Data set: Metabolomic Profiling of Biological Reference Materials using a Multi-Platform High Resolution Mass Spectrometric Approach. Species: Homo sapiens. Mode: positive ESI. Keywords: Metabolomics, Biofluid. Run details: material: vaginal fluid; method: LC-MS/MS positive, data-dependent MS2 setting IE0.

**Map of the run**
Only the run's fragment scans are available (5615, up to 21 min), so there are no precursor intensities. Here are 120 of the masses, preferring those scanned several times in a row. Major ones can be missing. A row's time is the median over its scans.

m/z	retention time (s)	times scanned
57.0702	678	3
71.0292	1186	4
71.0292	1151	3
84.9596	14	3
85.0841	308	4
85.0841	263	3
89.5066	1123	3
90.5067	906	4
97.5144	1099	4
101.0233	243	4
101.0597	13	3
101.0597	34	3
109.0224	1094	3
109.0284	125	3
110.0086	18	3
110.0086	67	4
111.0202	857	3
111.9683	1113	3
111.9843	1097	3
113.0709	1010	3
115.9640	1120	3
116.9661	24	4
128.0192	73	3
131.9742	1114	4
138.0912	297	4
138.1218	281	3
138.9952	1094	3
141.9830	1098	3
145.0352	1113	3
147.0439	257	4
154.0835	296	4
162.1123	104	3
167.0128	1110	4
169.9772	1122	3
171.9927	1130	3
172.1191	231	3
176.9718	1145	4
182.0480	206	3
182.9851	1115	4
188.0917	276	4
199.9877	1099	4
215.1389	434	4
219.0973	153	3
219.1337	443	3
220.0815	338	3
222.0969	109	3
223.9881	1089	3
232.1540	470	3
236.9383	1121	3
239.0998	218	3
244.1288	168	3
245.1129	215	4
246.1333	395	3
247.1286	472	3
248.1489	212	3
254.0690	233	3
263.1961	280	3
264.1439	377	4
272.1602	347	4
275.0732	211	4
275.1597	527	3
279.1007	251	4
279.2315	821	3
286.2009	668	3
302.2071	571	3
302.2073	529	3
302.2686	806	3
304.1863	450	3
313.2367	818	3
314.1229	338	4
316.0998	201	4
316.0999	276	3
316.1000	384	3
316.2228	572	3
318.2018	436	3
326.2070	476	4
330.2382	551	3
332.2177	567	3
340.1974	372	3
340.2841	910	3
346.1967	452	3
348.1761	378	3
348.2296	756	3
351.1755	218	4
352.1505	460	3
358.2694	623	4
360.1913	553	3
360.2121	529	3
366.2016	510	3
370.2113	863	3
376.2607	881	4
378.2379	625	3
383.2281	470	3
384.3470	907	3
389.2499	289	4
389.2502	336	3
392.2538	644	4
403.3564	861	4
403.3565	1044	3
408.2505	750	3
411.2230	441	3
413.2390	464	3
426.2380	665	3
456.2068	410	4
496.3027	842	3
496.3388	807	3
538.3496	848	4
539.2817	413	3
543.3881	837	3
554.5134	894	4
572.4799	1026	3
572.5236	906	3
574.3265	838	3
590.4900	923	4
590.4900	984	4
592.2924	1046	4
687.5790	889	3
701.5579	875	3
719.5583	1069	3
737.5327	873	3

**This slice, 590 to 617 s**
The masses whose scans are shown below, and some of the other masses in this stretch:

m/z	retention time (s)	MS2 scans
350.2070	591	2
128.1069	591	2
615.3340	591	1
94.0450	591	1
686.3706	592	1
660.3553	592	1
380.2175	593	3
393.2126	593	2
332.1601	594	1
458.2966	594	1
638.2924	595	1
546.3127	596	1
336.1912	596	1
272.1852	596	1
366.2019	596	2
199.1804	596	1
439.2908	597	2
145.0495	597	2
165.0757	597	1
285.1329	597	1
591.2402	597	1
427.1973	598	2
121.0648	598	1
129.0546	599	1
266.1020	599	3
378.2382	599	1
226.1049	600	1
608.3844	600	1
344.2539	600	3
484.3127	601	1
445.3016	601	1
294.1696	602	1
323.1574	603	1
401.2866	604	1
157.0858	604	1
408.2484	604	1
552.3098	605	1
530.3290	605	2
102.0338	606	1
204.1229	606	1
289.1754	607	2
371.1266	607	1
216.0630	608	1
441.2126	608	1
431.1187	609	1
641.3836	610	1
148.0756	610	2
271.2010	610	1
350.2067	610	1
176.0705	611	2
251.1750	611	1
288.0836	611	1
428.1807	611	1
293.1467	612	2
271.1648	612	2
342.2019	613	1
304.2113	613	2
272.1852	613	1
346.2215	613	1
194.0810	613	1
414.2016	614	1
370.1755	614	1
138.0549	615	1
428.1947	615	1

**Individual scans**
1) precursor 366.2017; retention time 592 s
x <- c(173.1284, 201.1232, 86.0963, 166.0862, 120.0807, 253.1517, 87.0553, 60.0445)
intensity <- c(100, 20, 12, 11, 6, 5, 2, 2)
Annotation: [M+H]+ of C18H27N3O5; a weak lead is Ser-Leu-Phe, CC(C)CC(NC(=O)C(N)CO)C(=O)NC(Cc1ccccc1)C(=O)O or something close to it. Estimated probability 0.53.
Chance of each structure for C18H27N3O5 [M+H]+:
  Ser-Leu-Phe, CC(C)CC(NC(=O)C(N)CO)C(=O)NC(Cc1ccccc1)C(=O)O, p=26%
  Ser-Ile-Phe, CCC(C)C(NC(=O)C(N)CO)C(=O)NC(Cc1ccccc1)C(=O)O, p=7%
  other, p=67%
Peak formulas, by exact mass:
  86.0963 = C5H12N+
  120.0807 = C8H10N+
  166.0862 = C9H12NO2+
  173.1284 = C8H17N2O2+ (loss of C10H11NO3)
  201.1232 = C9H17N2O3+ (loss of C9H11NO2)

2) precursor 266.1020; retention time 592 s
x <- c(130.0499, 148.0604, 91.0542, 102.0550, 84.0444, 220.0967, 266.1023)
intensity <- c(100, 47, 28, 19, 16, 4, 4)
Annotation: [M+H]+, C13H15NO5, O=C(O)CCC(NC(=O)Cc1ccccc1)C(=O)O, N-Phenylacetylglutamic acid [level 2].
Peak formulas, by exact mass:
  84.0444 = C4H6NO+ (loss of C9H10O4)
  91.0542 = C7H7+ benzyl/tropylium
  102.0550 = C4H8NO2+ (loss of C9H8O3)
  130.0499 = C5H8NO3+ (loss of C8H8O2)
  148.0604 = C5H10NO4+ from *NC(CCC(=O)O)C(=O)O
  220.0967 = C12H14NO3+ (loss of CH2O2)
  266.1023 = C13H16NO5+ (precursor)

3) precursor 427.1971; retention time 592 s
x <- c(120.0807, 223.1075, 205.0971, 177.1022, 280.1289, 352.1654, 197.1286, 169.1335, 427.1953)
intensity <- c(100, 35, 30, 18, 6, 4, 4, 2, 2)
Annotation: Likely formula C22H26N4O5 ([M+H]+, ion C22H27N4O5+). Estimated probability 0.96. Likely class: Carboxylic acids and derivatives.
Chance of each structure for C22H26N4O5 [M+H]+:
  PheGlyGlyPhe, NC(Cc1ccccc1)C(=O)NCC(=O)NCC(=O)NC(Cc1ccccc1)C(=O)O, p=12%
  NCC(=O)NC(Cc1ccccc1)C(=O)NCC(=O)NC(Cc1ccccc1)C(=O)O (in silico), p=9%
  NC(Cc1ccccc1)C(=O)NCC(=O)NC(Cc1ccccc1)C(=O)NCC(=O)O, p=3%
  NCC(=O)NC(Cc1ccccc1)C(=O)OC(=O)C(Cc1ccccc1)NC(=O)CN (in silico), p=3%
  other, p=73%
Peak formulas, by exact mass:
  120.0807 = C8H10N+
  177.1022 = C10H13N2O+
  205.0971 = C11H13N2O2+
  223.1075 = C11H15N2O3+
  280.1289 = C13H18N3O4+ (loss of C9H9NO)
  427.1953 = C22H27N4O5+ (precursor)

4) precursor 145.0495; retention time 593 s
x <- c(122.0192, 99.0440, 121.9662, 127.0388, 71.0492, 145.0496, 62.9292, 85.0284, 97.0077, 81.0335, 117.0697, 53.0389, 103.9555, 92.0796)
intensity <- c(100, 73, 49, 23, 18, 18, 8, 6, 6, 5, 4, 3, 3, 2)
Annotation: The ion is C6H9O4+. May be an in-source fragment. Some main peaks are unassigned, so the spectrum may be mixed.

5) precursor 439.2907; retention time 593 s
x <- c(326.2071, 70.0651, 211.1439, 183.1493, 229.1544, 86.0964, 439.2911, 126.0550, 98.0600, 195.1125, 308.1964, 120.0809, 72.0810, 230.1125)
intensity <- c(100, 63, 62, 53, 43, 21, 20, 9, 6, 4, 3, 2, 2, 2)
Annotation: Likely formula C22H38N4O5 ([M+H]+, ion C22H39N4O5+). Estimated probability 1.00.
Chance of each structure for C22H38N4O5 [M+H]+:
  CC(C)CC(N)C(=O)N1CCCC1C(=O)N1CCCC1C(=O)NC(CC(C)C)C(=O)O, p=4%
  CCC(C)C(NC(=O)C1CCCN1C(=O)C1CCCN1C(=O)C(N)CC(C)C)C(=O)O (in silico), p=4%
  CCC(C)C(N)C(=O)N1CCCC1C(=O)N1CCCC1C(=O)NC(C(=O)O)C(C)CC (in silico), p=3%
  CCC(C)C(N)C(=O)N1CCCC1C(=O)N1CCCC1C(=O)NC(CC(C)C)C(=O)O (in silico), p=3%
  other, p=86%
Peak formulas, by exact mass:
  70.0651 = C4H8N+
  86.0964 = C5H12N+
  98.0600 = C5H8NO+
  126.0550 = C6H8NO2+
  183.1493 = C10H19N2O+
  211.1439 = C11H19N2O2+
  229.1544 = C11H21N2O3+
  326.2071 = C16H28N3O4+ (loss of C6H11NO)
  439.2911 = C22H39N4O5+ (precursor)

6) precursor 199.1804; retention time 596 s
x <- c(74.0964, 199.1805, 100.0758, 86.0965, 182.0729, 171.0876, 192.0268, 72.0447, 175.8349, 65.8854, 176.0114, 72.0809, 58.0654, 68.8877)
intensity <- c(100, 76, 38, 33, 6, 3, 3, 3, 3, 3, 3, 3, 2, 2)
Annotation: Likely formula C11H22N2O ([M+H]+, ion C11H23N2O+). Estimated probability 0.91.
Chance of each structure for C11H22N2O [M+H]+:
  3-cyclohexyl-1,1-diethylurea, CCN(CC)C(=O)NC1CCCCC1, p=20%
  other, p=80%
Peak formulas, by exact mass:
  74.0964 = C4H12N+ (loss of C7H11NO)
  86.0965 = C5H12N+ (loss of C6H11NO)
  100.0758 = C5H10NO+ (loss of C6H13N)
  199.1805 = C11H23N2O+ (precursor)

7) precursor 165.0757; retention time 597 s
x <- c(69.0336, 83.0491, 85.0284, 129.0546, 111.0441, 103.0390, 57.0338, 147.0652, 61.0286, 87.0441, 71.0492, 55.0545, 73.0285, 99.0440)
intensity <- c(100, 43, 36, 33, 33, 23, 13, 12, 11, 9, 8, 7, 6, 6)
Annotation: The ion is C6H13O5+. Estimated probability 1.00.
Peak formulas, by exact mass:
  55.0545 = C4H7+ (loss of C2H6O5)
  57.0338 = C3H5O+ (loss of C3H8O4)
  61.0286 = C2H5O2+ (loss of C4H8O3)
  69.0336 = C4H5O+
  71.0492 = C4H7O+ (loss of C2H6O4)
  73.0285 = C3H5O2+ (loss of C3H8O3)
  83.0491 = C5H7O+
  85.0284 = C4H5O2+
  87.0441 = C4H7O2+ (loss of C2H6O3)
  99.0440 = C5H7O2+
  103.0390 = C4H7O3+ (loss of C2H6O2)
  111.0441 = C6H7O2+ (loss of 3 H2O)
  129.0546 = C6H9O3+ (loss of 2 H2O)
  147.0652 = C6H11O4+ (loss of H2O)

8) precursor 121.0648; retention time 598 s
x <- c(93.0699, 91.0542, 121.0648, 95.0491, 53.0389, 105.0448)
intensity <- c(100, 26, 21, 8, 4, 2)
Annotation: The ion is C8H9O+. Estimated probability 1.00. Likely class: Benzene and substituted derivatives.
Peak formulas, by exact mass:
  53.0389 = C4H5+ (loss of C4H4O)
  91.0542 = C7H7+ (loss of CH2O)
  93.0699 = C7H9+ (loss of CO)
  95.0491 = C6H7O+ (loss of C2H2)
  121.0648 = C8H9O+ (precursor)

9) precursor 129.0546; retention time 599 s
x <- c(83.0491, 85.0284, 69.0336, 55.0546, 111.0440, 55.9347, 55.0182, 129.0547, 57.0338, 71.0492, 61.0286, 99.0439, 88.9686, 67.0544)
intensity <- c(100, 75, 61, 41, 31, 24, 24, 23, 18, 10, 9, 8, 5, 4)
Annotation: The ion is C6H9O3+. May be an in-source fragment. Estimated probability 1.00.
Peak formulas, by exact mass:
  55.0182 = C3H3O+ (loss of C3H6O2)
  55.0546 = C4H7+ (loss of C2H2O3)
  57.0338 = C3H5O+ (loss of C3H4O2)
  61.0286 = C2H5O2+ (loss of C4H4O)
  69.0336 = C4H5O+ (loss of C2H4O2)
  71.0492 = C4H7O+ (loss of C2H2O2)
  83.0491 = C5H7O+ (loss of CH2O2)
  85.0284 = C4H5O2+ (loss of C2H4O)
  99.0439 = C5H7O2+ (loss of CH2O)
  111.0440 = C6H7O2+ (loss of H2O)
  129.0547 = C6H9O3+ (precursor)

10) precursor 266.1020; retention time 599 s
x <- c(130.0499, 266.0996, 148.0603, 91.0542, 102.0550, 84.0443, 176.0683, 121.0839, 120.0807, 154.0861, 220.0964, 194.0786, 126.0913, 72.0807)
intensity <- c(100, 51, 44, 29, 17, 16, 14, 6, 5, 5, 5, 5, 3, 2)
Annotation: Neutral formula C13H15NO5 ([M+H]+); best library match N-Phenylacetylglutamic acid, SMILES O=C(O)CCC(NC(=O)Cc1ccccc1)C(=O)O.
Peak formulas, by exact mass:
  84.0443 = C4H6NO+ (loss of C9H10O4)
  91.0542 = C7H7+ benzyl/tropylium
  102.0550 = C4H8NO2+ (loss of C9H8O3)
  130.0499 = C5H8NO3+ (loss of C8H8O2)
  148.0603 = C5H10NO4+ from *NC(CCC(=O)O)C(=O)O
  220.0964 = C12H14NO3+ (loss of CH2O2)
  266.0996 = C13H16NO5+ (precursor)

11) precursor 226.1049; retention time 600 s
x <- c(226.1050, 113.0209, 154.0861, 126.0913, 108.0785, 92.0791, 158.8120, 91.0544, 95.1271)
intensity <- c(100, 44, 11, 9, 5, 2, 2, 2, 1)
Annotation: Likely formula C9H17NO4 ([M+Na]+, ion C9H17NNaO4+). Estimated probability 0.99. Likely class: Carboxylic acids and derivatives.
Chance of each structure for C9H17NO4 [M+Na]+:
  N-Lactoyl-leucine (N-Lac-Leu), CC(C)CC(NC(=O)C(C)O)C(=O)O, p=13%
  N-Lactoyl-isoleucine (N-Lac-Ile), CCC(C)C(NC(=O)C(C)O)C(=O)O (in silico), p=3%
  other, p=84%
Peak formulas, by exact mass:
  108.0785 = C5H11NNa+ (loss of C4H6O4)
  113.0209 = C3H6NaO3+ (loss of C6H11NO)
  126.0913 = C7H12NO+ (loss of C2H5NaO3)
  154.0861 = C8H12NO2+
  226.1050 = C9H17NNaO4+ (precursor)

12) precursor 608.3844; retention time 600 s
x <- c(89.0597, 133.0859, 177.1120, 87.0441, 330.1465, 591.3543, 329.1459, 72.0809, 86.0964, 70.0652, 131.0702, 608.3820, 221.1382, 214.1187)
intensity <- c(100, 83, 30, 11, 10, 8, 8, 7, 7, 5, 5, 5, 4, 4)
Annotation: The ion is C26H58NO14+. Estimated probability 0.99.
Peak formulas, by exact mass:
  87.0441 = C4H7O2+
  89.0597 = C4H9O2+
  131.0702 = C6H11O3+
  133.0859 = C6H13O3+
  177.1120 = C8H17O4+
  330.1465 = C19H22O5+•
  608.3820 = C26H58NO14+ (precursor)

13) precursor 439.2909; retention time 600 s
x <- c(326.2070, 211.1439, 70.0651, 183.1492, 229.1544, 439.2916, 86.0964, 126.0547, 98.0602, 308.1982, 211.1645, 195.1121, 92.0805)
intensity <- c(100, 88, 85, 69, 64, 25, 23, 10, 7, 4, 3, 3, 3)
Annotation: Likely formula C22H38N4O5 ([M+H]+, ion C22H39N4O5+). Estimated probability 1.00.
Chance of each structure for C22H38N4O5 [M+H]+:
  CC(C)CC(N)C(=O)N1CCCC1C(=O)N1CCCC1C(=O)NC(CC(C)C)C(=O)O, p=4%
  CCC(C)C(NC(=O)C1CCCN1C(=O)C1CCCN1C(=O)C(N)CC(C)C)C(=O)O (in silico), p=4%
  CCC(C)C(N)C(=O)N1CCCC1C(=O)N1CCCC1C(=O)NC(C(=O)O)C(C)CC (in silico), p=3%
  CCC(C)C(N)C(=O)N1CCCC1C(=O)N1CCCC1C(=O)NC(CC(C)C)C(=O)O (in silico), p=3%
  other, p=86%
Peak formulas, by exact mass:
  70.0651 = C4H8N+
  86.0964 = C5H12N+
  98.0602 = C5H8NO+
  126.0547 = C6H8NO2+
  183.1492 = C10H19N2O+
  211.1439 = C11H19N2O2+
  229.1544 = C11H21N2O3+
  326.2070 = C16H28N3O4+ (loss of C6H11NO)
  439.2916 = C22H39N4O5+ (precursor)

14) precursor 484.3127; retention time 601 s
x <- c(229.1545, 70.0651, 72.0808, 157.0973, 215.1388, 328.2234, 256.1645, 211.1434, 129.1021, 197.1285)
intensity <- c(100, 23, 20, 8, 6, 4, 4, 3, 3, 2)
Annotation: Likely formula C23H41N5O6 ([M+H]+, ion C23H42N5O6+). Estimated probability 0.98. Likely class: Polypeptides.
Peak formulas, by exact mass:
  70.0651 = C4H8N+
  72.0808 = C4H10N+
  157.0973 = C7H13N2O2+
  215.1388 = C10H19N2O3+
  229.1545 = C11H21N2O3+
  328.2234 = C16H30N3O4+ (loss of C7H12N2O2)

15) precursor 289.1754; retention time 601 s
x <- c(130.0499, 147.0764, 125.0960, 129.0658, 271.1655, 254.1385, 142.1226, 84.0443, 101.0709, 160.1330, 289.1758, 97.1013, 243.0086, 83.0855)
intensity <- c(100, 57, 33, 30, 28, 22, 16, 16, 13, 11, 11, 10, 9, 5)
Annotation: Likely formula C13H24N2O5 ([M+H]+, ion C13H25N2O5+). Estimated probability 1.00.
Chance of each structure for C13H24N2O5 [M+H]+:
  5-amino-2-(3-hydroxyoctanoylamino)-5-oxopentanoic acid, CCCCCC(O)CC(=O)NC(CCC(N)=O)C(=O)O (in silico), p=20%
  other, p=80%
Peak formulas, by exact mass:
  83.0855 = C6H11+
  84.0443 = C4H6NO+
  97.1013 = C7H13+ (loss of C6H12N2O5)
  101.0709 = C4H9N2O+ (loss of C9H16O4)
  125.0960 = C8H13O+ (loss of C5H12N2O4)
  129.0658 = C5H9N2O2+ (loss of C8H16O3)
  130.0499 = C5H8NO3+ (loss of C8H17NO2)
  142.1226 = C8H16NO+ (loss of C5H9NO4)
  147.0764 = C5H11N2O3+ (loss of C8H14O2)
  160.1330 = C8H18NO2+ (loss of C5H7NO3)
  254.1385 = C13H20NO4+ (loss of H2O + NH3)
  271.1655 = C13H23N2O4+ (loss of H2O)
  289.1758 = C13H25N2O5+ (precursor)

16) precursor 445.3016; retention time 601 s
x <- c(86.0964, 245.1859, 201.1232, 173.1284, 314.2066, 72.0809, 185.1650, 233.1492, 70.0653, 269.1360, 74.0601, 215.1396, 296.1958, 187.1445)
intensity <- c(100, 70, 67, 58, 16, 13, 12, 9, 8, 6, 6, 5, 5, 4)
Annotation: Likely formula C21H40N4O6 ([M+H]+, ion C21H41N4O6+). Estimated probability 0.96.
Peak formulas, by exact mass:
  70.0653 = C4H8N+
  72.0809 = C4H10N+
  74.0601 = C3H8NO+
  86.0964 = C5H12N+
  173.1284 = C8H17N2O2+
  185.1650 = C10H21N2O+
  187.1445 = C9H19N2O2+
  201.1232 = C9H17N2O3+
  215.1396 = C10H19N2O3+
  233.1492 = C10H21N2O4+
  245.1859 = C12H25N2O3+
  296.1958 = C15H26N3O3+ (loss of C6H15NO3)
  314.2066 = C15H28N3O4+ (loss of C6H13NO2)

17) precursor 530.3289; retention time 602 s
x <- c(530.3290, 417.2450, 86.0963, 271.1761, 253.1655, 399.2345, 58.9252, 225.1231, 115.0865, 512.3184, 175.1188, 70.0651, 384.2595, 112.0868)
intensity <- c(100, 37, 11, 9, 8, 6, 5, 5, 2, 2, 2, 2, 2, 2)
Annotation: Likely formula C23H43N7O7 ([M+H]+, ion C23H44N7O7+). Estimated probability 0.93.
Peak formulas, by exact mass:
  70.0651 = C4H8N+
  86.0963 = C5H12N+
  112.0868 = C5H10N3+
  115.0865 = C5H11N2O+
  175.1188 = C6H15N4O2+
  225.1231 = C11H17N2O3+
  253.1655 = C12H21N4O2+
  271.1761 = C12H23N4O3+
  384.2595 = C18H34N5O4+ (loss of C5H10N2O3)
  399.2345 = C17H31N6O5+ (loss of C6H13NO2)
  417.2450 = C17H33N6O6+ (loss of C6H11NO)
  512.3184 = C23H42N7O6+ (loss of H2O)
  530.3290 = C23H44N7O7+ (precursor)

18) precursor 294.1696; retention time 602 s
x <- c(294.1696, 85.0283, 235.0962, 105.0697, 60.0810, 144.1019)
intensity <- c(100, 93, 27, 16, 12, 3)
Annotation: The ion is C16H24NO4+. Estimated probability 1.00.
Peak formulas, by exact mass:
  60.0810 = C3H10N+
  85.0283 = C4H5O2+
  105.0697 = C8H9+ (loss of C8H15NO4)
  235.0962 = C13H15O4+ (loss of C3H9N)
  294.1696 = C16H24NO4+ (precursor)

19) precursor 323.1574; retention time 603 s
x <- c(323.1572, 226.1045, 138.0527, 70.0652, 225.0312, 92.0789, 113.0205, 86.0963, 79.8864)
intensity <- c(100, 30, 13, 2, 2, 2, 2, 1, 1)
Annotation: Likely formula C14H24N2O5 ([M+Na]+, ion C14H24N2NaO5+). Estimated probability 0.98. Likely class: Carboxylic acids and derivatives.
Peak formulas, by exact mass:
  70.0652 = C4H8N+
  86.0963 = C5H12N+
  113.0205 = C3H6NaO3+
  138.0527 = C5H9NNaO2+ (loss of C9H15NO3)
  226.1045 = C9H17NNaO4+ (loss of C5H7NO)
  323.1572 = C14H24N2NaO5+ (precursor)

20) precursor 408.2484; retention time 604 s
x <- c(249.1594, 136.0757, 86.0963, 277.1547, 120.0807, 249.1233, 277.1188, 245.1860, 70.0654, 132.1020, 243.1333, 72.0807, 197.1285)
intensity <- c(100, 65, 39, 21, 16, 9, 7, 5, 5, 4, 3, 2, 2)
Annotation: Likely formula C21H33N3O5 ([M+H]+, ion C21H34N3O5+). Estimated probability 0.98.
Chance of each structure for C21H33N3O5 [M+H]+:
  Tyr-Leu-Leu, CC(C)CC(NC(=O)C(CC(C)C)NC(=O)C(N)Cc1ccc(O)cc1)C(=O)O, p=7%
  Neurotensin 11-13, CCC(C)C(NC(=O)C(N)Cc1ccc(O)cc1)C(=O)NC(CC(C)C)C(=O)O, p=4%
  other, p=89%
Peak formulas, by exact mass:
  70.0654 = C4H8N+
  86.0963 = C5H12N+
  120.0807 = C8H10N+
  136.0757 = C8H10NO+
  245.1860 = C12H25N2O3+ (loss of C9H9NO2)
  249.1233 = C13H17N2O3+ (loss of C8H17NO2)
  249.1594 = C14H21N2O2+ (loss of C7H13NO3)
  277.1188 = C14H17N2O4+ (loss of C7H17NO)
  277.1547 = C15H21N2O3+ (loss of C6H13NO2)

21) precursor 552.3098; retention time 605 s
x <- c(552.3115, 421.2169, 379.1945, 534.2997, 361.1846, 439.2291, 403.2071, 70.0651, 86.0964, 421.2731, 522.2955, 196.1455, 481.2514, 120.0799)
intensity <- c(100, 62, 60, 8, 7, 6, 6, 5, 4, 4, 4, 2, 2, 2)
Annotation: Elutes with scan 17, and the two masses fit one molecule, C23H43N7O7, as [M+H]+ there and [M+Na]+ here. That would make the ion C23H43N7NaO7+.
Peak formulas, by exact mass:
  70.0651 = C4H8N+
  86.0964 = C5H12N+
  361.1846 = C16H26N4NaO4+ (loss of C7H17N3O3)
  403.2071 = C17H28N6NaO4+ (loss of C6H15NO3)
  421.2169 = C17H30N6NaO5+ (loss of C6H13NO2)
  421.2731 = C15H38N6NaO6+ (loss of C8H5NO)
  439.2291 = C19H31N6O6+
  534.2997 = C23H41N7NaO6+ (loss of H2O)
  552.3115 = C23H43N7NaO7+ (precursor)

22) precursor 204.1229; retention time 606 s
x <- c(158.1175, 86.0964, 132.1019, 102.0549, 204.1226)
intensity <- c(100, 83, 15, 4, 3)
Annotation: The ion is C9H18NO4+. Estimated probability 1.00. Likely class: Carboxylic acids and derivatives.
Peak formulas, by exact mass:
  86.0964 = C5H12N+ (loss of C4H6O4)
  132.1019 = C6H14NO2+ (loss of C3H4O2)
  158.1175 = C8H16NO2+ (loss of CH2O2)
  204.1226 = C9H18NO4+ (precursor)

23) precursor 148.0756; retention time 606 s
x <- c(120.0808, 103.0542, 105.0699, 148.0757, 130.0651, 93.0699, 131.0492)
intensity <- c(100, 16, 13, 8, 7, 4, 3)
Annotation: The ion is C9H10NO+. Estimated probability 1.00.
Peak formulas, by exact mass:
  93.0699 = C7H9+ (loss of C2HNO)
  103.0542 = C8H7+ (loss of CH3NO)
  105.0699 = C8H9+ (loss of HNCO)
  120.0808 = C8H10N+ (loss of CO)
  130.0651 = C9H8N+ (loss of H2O)
  148.0757 = C9H10NO+ (precursor)

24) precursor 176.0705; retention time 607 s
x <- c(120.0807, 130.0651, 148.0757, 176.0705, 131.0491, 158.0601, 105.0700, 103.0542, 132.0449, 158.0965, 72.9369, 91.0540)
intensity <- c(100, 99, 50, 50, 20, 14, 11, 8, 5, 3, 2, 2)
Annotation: The ion is C10H10NO2+. Estimated probability 1.00.
Peak formulas, by exact mass:
  103.0542 = C8H7+ (loss of C2H3NO2)
  105.0700 = C8H9+ (loss of C2HNO2)
  120.0807 = C8H10N+ (loss of C2O2)
  130.0651 = C9H8N+ (loss of CH2O2)
  131.0491 = C9H7O+ (loss of CH3NO)
  132.0449 = C8H6NO+ (loss of C2H4O)
  148.0757 = C9H10NO+ (loss of CO)
  158.0601 = C10H8NO+ (loss of H2O)
  176.0705 = C10H10NO2+ (precursor)

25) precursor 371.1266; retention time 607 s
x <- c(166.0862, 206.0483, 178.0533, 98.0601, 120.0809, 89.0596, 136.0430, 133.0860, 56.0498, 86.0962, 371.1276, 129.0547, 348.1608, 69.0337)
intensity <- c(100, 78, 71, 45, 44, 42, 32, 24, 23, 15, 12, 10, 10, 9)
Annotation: Best ion formula, uncertain: C16H23N2O6S+. Estimated probability 0.82.
Peak formulas, by exact mass:
  56.0498 = C3H6N+
  69.0337 = C4H5O+
  86.0962 = C5H12N+
  89.0596 = C4H9O2+
  98.0601 = C5H8NO+
  120.0809 = C8H10N+
  129.0547 = C6H9O3+
  133.0860 = C6H13O3+
  136.0430 = C4H10NO2S+
  166.0862 = C9H12NO2+
  178.0533 = C6H12NO3S+ (loss of C10H11NO3)
  206.0483 = C7H12NO4S+ (loss of C9H11NO2)
  371.1276 = C16H23N2O6S+ (precursor)

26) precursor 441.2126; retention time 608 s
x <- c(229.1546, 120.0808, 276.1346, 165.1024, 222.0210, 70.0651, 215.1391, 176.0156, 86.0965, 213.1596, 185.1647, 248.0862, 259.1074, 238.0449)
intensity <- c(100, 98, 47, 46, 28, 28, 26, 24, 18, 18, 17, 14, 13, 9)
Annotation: [M+H]+ of C23H28N4O5; probably Phe-Gln-Phe, NC(=O)CCC(NC(=O)C(N)Cc1ccccc1)C(=O)NC(Cc1ccccc1)C(=O)O or a near isomer. Estimated probability 0.71.
Peak formulas, by exact mass:
  70.0651 = C4H8N+
  86.0965 = C5H12N+
  120.0808 = C8H10N+
  165.1024 = C9H13N2O+
  185.1647 = C10H21N2O+
  213.1596 = C11H21N2O2+
  215.1391 = C10H19N2O3+
  229.1546 = C11H21N2O3+
  238.0449 = C9H8N3O5+
  259.1074 = C14H15N2O3+ (loss of C9H14N2O2)
  276.1346 = C14H18N3O3+ (loss of C9H11NO2)

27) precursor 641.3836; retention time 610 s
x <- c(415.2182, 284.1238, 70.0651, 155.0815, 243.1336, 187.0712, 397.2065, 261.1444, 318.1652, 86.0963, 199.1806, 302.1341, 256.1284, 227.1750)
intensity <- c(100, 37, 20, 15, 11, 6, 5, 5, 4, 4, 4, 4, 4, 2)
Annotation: Likely formula C30H52N6O9 ([M+H]+, ion C30H53N6O9+). Estimated probability 0.89.
Peak formulas, by exact mass:
  70.0651 = C4H8N+
  155.0815 = C7H11N2O2+
  187.0712 = C7H11N2O4+
  243.1336 = C11H19N2O4+
  261.1444 = C11H21N2O5+
  284.1238 = C12H18N3O5+
  318.1652 = C13H24N3O6+
  415.2182 = C18H31N4O7+

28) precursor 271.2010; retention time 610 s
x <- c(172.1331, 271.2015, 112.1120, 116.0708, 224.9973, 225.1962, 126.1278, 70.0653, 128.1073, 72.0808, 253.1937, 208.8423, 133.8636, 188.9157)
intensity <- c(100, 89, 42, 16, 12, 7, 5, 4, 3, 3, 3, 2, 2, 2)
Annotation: Likely formula C14H26N2O3 ([M+H]+, ion C14H27N2O3+). Estimated probability 0.93. Likely class: Carboxylic acids and derivatives.
Peak formulas, by exact mass:
  112.1120 = C7H14N+ (loss of C7H13NO3)
  116.0708 = C5H10NO2+ (loss of C9H17NO)
  126.1278 = C8H16N+ (loss of C6H11NO3)
  172.1331 = C9H18NO2+ (loss of C5H9NO)
  225.1962 = C13H25N2O+ (loss of CH2O2)
  271.2015 = C14H27N2O3+ (precursor)

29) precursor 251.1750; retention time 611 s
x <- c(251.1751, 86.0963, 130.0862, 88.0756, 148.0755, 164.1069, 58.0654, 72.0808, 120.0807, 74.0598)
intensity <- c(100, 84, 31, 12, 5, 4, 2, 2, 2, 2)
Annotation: Neutral formula C14H22N2O2 ([M+H]+); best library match Lidocaine-N-Oxide, SMILES CC[N+]([O-])(CC)CC(=O)Nc1c(C)cccc1C.
Peak formulas, by exact mass:
  58.0654 = C3H8N+ (loss of C11H15NO2)
  72.0808 = C4H10N+ (loss of C10H13NO2)
  74.0598 = C3H8NO+ (loss of C11H15NO)
  86.0963 = C5H12N+ (loss of C9H11NO2)
  88.0756 = C4H10NO+ from *[N+]([O-])(CC)CC
  120.0807 = C8H10N+ from *Nc1c(C)cccc1C
  130.0862 = C6H12NO2+ from *C(=O)C[N+]([O-])(CC)CC
  148.0755 = C9H10NO+ from *C(=O)Nc1c(C)cccc1C
  164.1069 = C10H14NO+ from *CC(=O)Nc1c(C)cccc1C
  251.1751 = C14H23N2O2+ (precursor)

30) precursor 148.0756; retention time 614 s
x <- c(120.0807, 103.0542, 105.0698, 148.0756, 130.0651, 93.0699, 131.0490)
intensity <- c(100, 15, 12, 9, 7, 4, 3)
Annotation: The ion is C9H10NO+. Estimated probability 1.00.
Peak formulas, by exact mass:
  93.0699 = C7H9+ (loss of C2HNO)
  103.0542 = C8H7+ (loss of CH3NO)
  105.0698 = C8H9+ (loss of HNCO)
  120.0807 = C8H10N+ (loss of CO)
  130.0651 = C9H8N+ (loss of H2O)
  148.0756 = C9H10NO+ (precursor)

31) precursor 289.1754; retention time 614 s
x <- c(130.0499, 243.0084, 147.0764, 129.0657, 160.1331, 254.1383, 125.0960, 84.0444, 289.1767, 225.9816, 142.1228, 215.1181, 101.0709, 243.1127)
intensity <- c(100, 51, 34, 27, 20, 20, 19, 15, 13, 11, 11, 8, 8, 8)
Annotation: Likely formula C13H24N2O5 ([M+H]+, ion C13H25N2O5+). Estimated probability 0.97.
Chance of each structure for C13H24N2O5 [M+H]+:
  5-amino-2-(3-hydroxyoctanoylamino)-5-oxopentanoic acid, CCCCCC(O)CC(=O)NC(CCC(N)=O)C(=O)O (in silico), p=20%
  other, p=80%
Peak formulas, by exact mass:
  84.0444 = C4H6NO+
  101.0709 = C4H9N2O+ (loss of C9H16O4)
  125.0960 = C8H13O+ (loss of C5H12N2O4)
  129.0657 = C5H9N2O2+ (loss of C8H16O3)
  130.0499 = C5H8NO3+ (loss of C8H17NO2)
  142.1228 = C8H16NO+ (loss of C5H9NO4)
  147.0764 = C5H11N2O3+ (loss of C8H14O2)
  160.1331 = C8H18NO2+ (loss of C5H7NO3)
  254.1383 = C13H20NO4+ (loss of H2O + NH3)
  289.1767 = C13H25N2O5+ (precursor)

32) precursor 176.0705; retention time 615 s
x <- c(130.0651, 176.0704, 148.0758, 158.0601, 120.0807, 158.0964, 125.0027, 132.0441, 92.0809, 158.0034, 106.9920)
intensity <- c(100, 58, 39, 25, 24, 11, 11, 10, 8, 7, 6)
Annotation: Likely formula C10H9NO2 ([M+H]+, ion C10H10NO2+). Estimated probability 0.91.
Peak formulas, by exact mass:
  120.0807 = C8H10N+ (loss of C2O2)
  130.0651 = C9H8N+ (loss of CH2O2)
  132.0441 = C8H6NO+ (loss of C2H4O)
  148.0758 = C9H10NO+ (loss of CO)
  158.0601 = C10H8NO+ (loss of H2O)
  176.0704 = C10H10NO2+ (precursor)

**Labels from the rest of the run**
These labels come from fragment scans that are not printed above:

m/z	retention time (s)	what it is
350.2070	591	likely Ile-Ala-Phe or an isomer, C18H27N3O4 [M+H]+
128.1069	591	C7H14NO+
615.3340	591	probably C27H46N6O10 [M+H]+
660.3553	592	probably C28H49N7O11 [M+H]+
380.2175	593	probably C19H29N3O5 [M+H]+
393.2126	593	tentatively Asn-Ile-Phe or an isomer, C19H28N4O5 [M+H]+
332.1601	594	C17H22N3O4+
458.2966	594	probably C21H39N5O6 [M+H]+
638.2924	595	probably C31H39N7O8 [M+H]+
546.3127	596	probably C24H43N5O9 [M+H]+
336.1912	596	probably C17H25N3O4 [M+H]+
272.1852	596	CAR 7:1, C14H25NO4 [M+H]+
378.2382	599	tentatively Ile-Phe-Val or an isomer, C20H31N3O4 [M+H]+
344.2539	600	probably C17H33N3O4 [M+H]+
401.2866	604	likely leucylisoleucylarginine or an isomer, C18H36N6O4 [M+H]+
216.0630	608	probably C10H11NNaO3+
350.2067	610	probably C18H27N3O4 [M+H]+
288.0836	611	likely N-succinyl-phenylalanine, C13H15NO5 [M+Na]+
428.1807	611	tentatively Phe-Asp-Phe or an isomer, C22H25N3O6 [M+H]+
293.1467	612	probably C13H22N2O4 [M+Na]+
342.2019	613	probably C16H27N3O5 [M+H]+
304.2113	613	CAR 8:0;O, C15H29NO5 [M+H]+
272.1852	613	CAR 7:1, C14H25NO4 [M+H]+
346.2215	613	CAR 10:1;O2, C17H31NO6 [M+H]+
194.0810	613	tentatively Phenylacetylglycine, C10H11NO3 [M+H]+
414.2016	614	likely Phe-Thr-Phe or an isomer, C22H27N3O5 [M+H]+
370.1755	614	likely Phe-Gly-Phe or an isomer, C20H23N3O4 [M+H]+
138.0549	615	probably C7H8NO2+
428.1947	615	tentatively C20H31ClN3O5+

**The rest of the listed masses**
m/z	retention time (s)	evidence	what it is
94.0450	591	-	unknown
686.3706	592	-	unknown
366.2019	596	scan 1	tentatively Ser-Leu-Phe or an isomer, C18H27N3O5 [M+H]+
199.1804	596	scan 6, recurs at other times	probably C11H22N2O [M+H]+ (perhaps background, or a peak's tail)
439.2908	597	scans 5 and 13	probably C22H38N4O5 [M+H]+
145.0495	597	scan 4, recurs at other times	probably C6H9O4+ (the spectrum may be mixed) (perhaps background, or a peak's tail)
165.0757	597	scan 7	C6H13O5+
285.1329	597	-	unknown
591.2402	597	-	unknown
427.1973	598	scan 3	probably C22H26N4O5 [M+H]+
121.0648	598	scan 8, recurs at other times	C8H9O+ (perhaps background, or a peak's tail)
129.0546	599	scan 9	C6H9O3+
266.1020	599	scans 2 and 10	putatively N-Phenylacetylglutamic acid, C13H15NO5 [M+H]+
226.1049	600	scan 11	probably C9H17NO4 [M+Na]+
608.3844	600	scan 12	C26H58NO14+
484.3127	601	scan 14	probably C23H41N5O6 [M+H]+
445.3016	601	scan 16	probably C21H40N4O6 [M+H]+
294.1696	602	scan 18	C16H24NO4+
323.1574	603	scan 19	probably C14H24N2O5 [M+Na]+
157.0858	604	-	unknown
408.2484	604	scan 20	probably C21H33N3O5 [M+H]+
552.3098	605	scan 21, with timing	probably [M+Na]+ of the molecule that gives 530.3290 (C23H43N7O7)
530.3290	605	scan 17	probably C23H43N7O7 [M+H]+
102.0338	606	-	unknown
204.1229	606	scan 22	C9H18NO4+
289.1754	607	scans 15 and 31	probably C13H24N2O5 [M+H]+
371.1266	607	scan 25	tentatively C16H23N2O6S+
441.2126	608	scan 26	likely Phe-Gln-Phe or an isomer, C23H28N4O5 [M+H]+
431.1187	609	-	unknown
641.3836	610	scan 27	probably C30H52N6O9 [M+H]+
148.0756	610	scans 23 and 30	C9H10NO+
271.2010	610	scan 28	probably C14H26N2O3 [M+H]+
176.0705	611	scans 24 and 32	probably C10H9NO2 [M+H]+
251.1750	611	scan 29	putatively Lidocaine-N-Oxide, C14H22N2O2 [M+H]+
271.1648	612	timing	probably [M+H]+ of the molecule that gives 293.1467 (C13H22N2O4)

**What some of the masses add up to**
- At 605 s, 2 masses probably come from one molecule, C23H43N7O7: 530.3290 [M+H]+ and 552.3098 [M+Na]+.
- At 612 s, 2 masses probably come from one molecule, C13H22N2O4: 293.1467 [M+Na]+ and 271.1648 [M+H]+.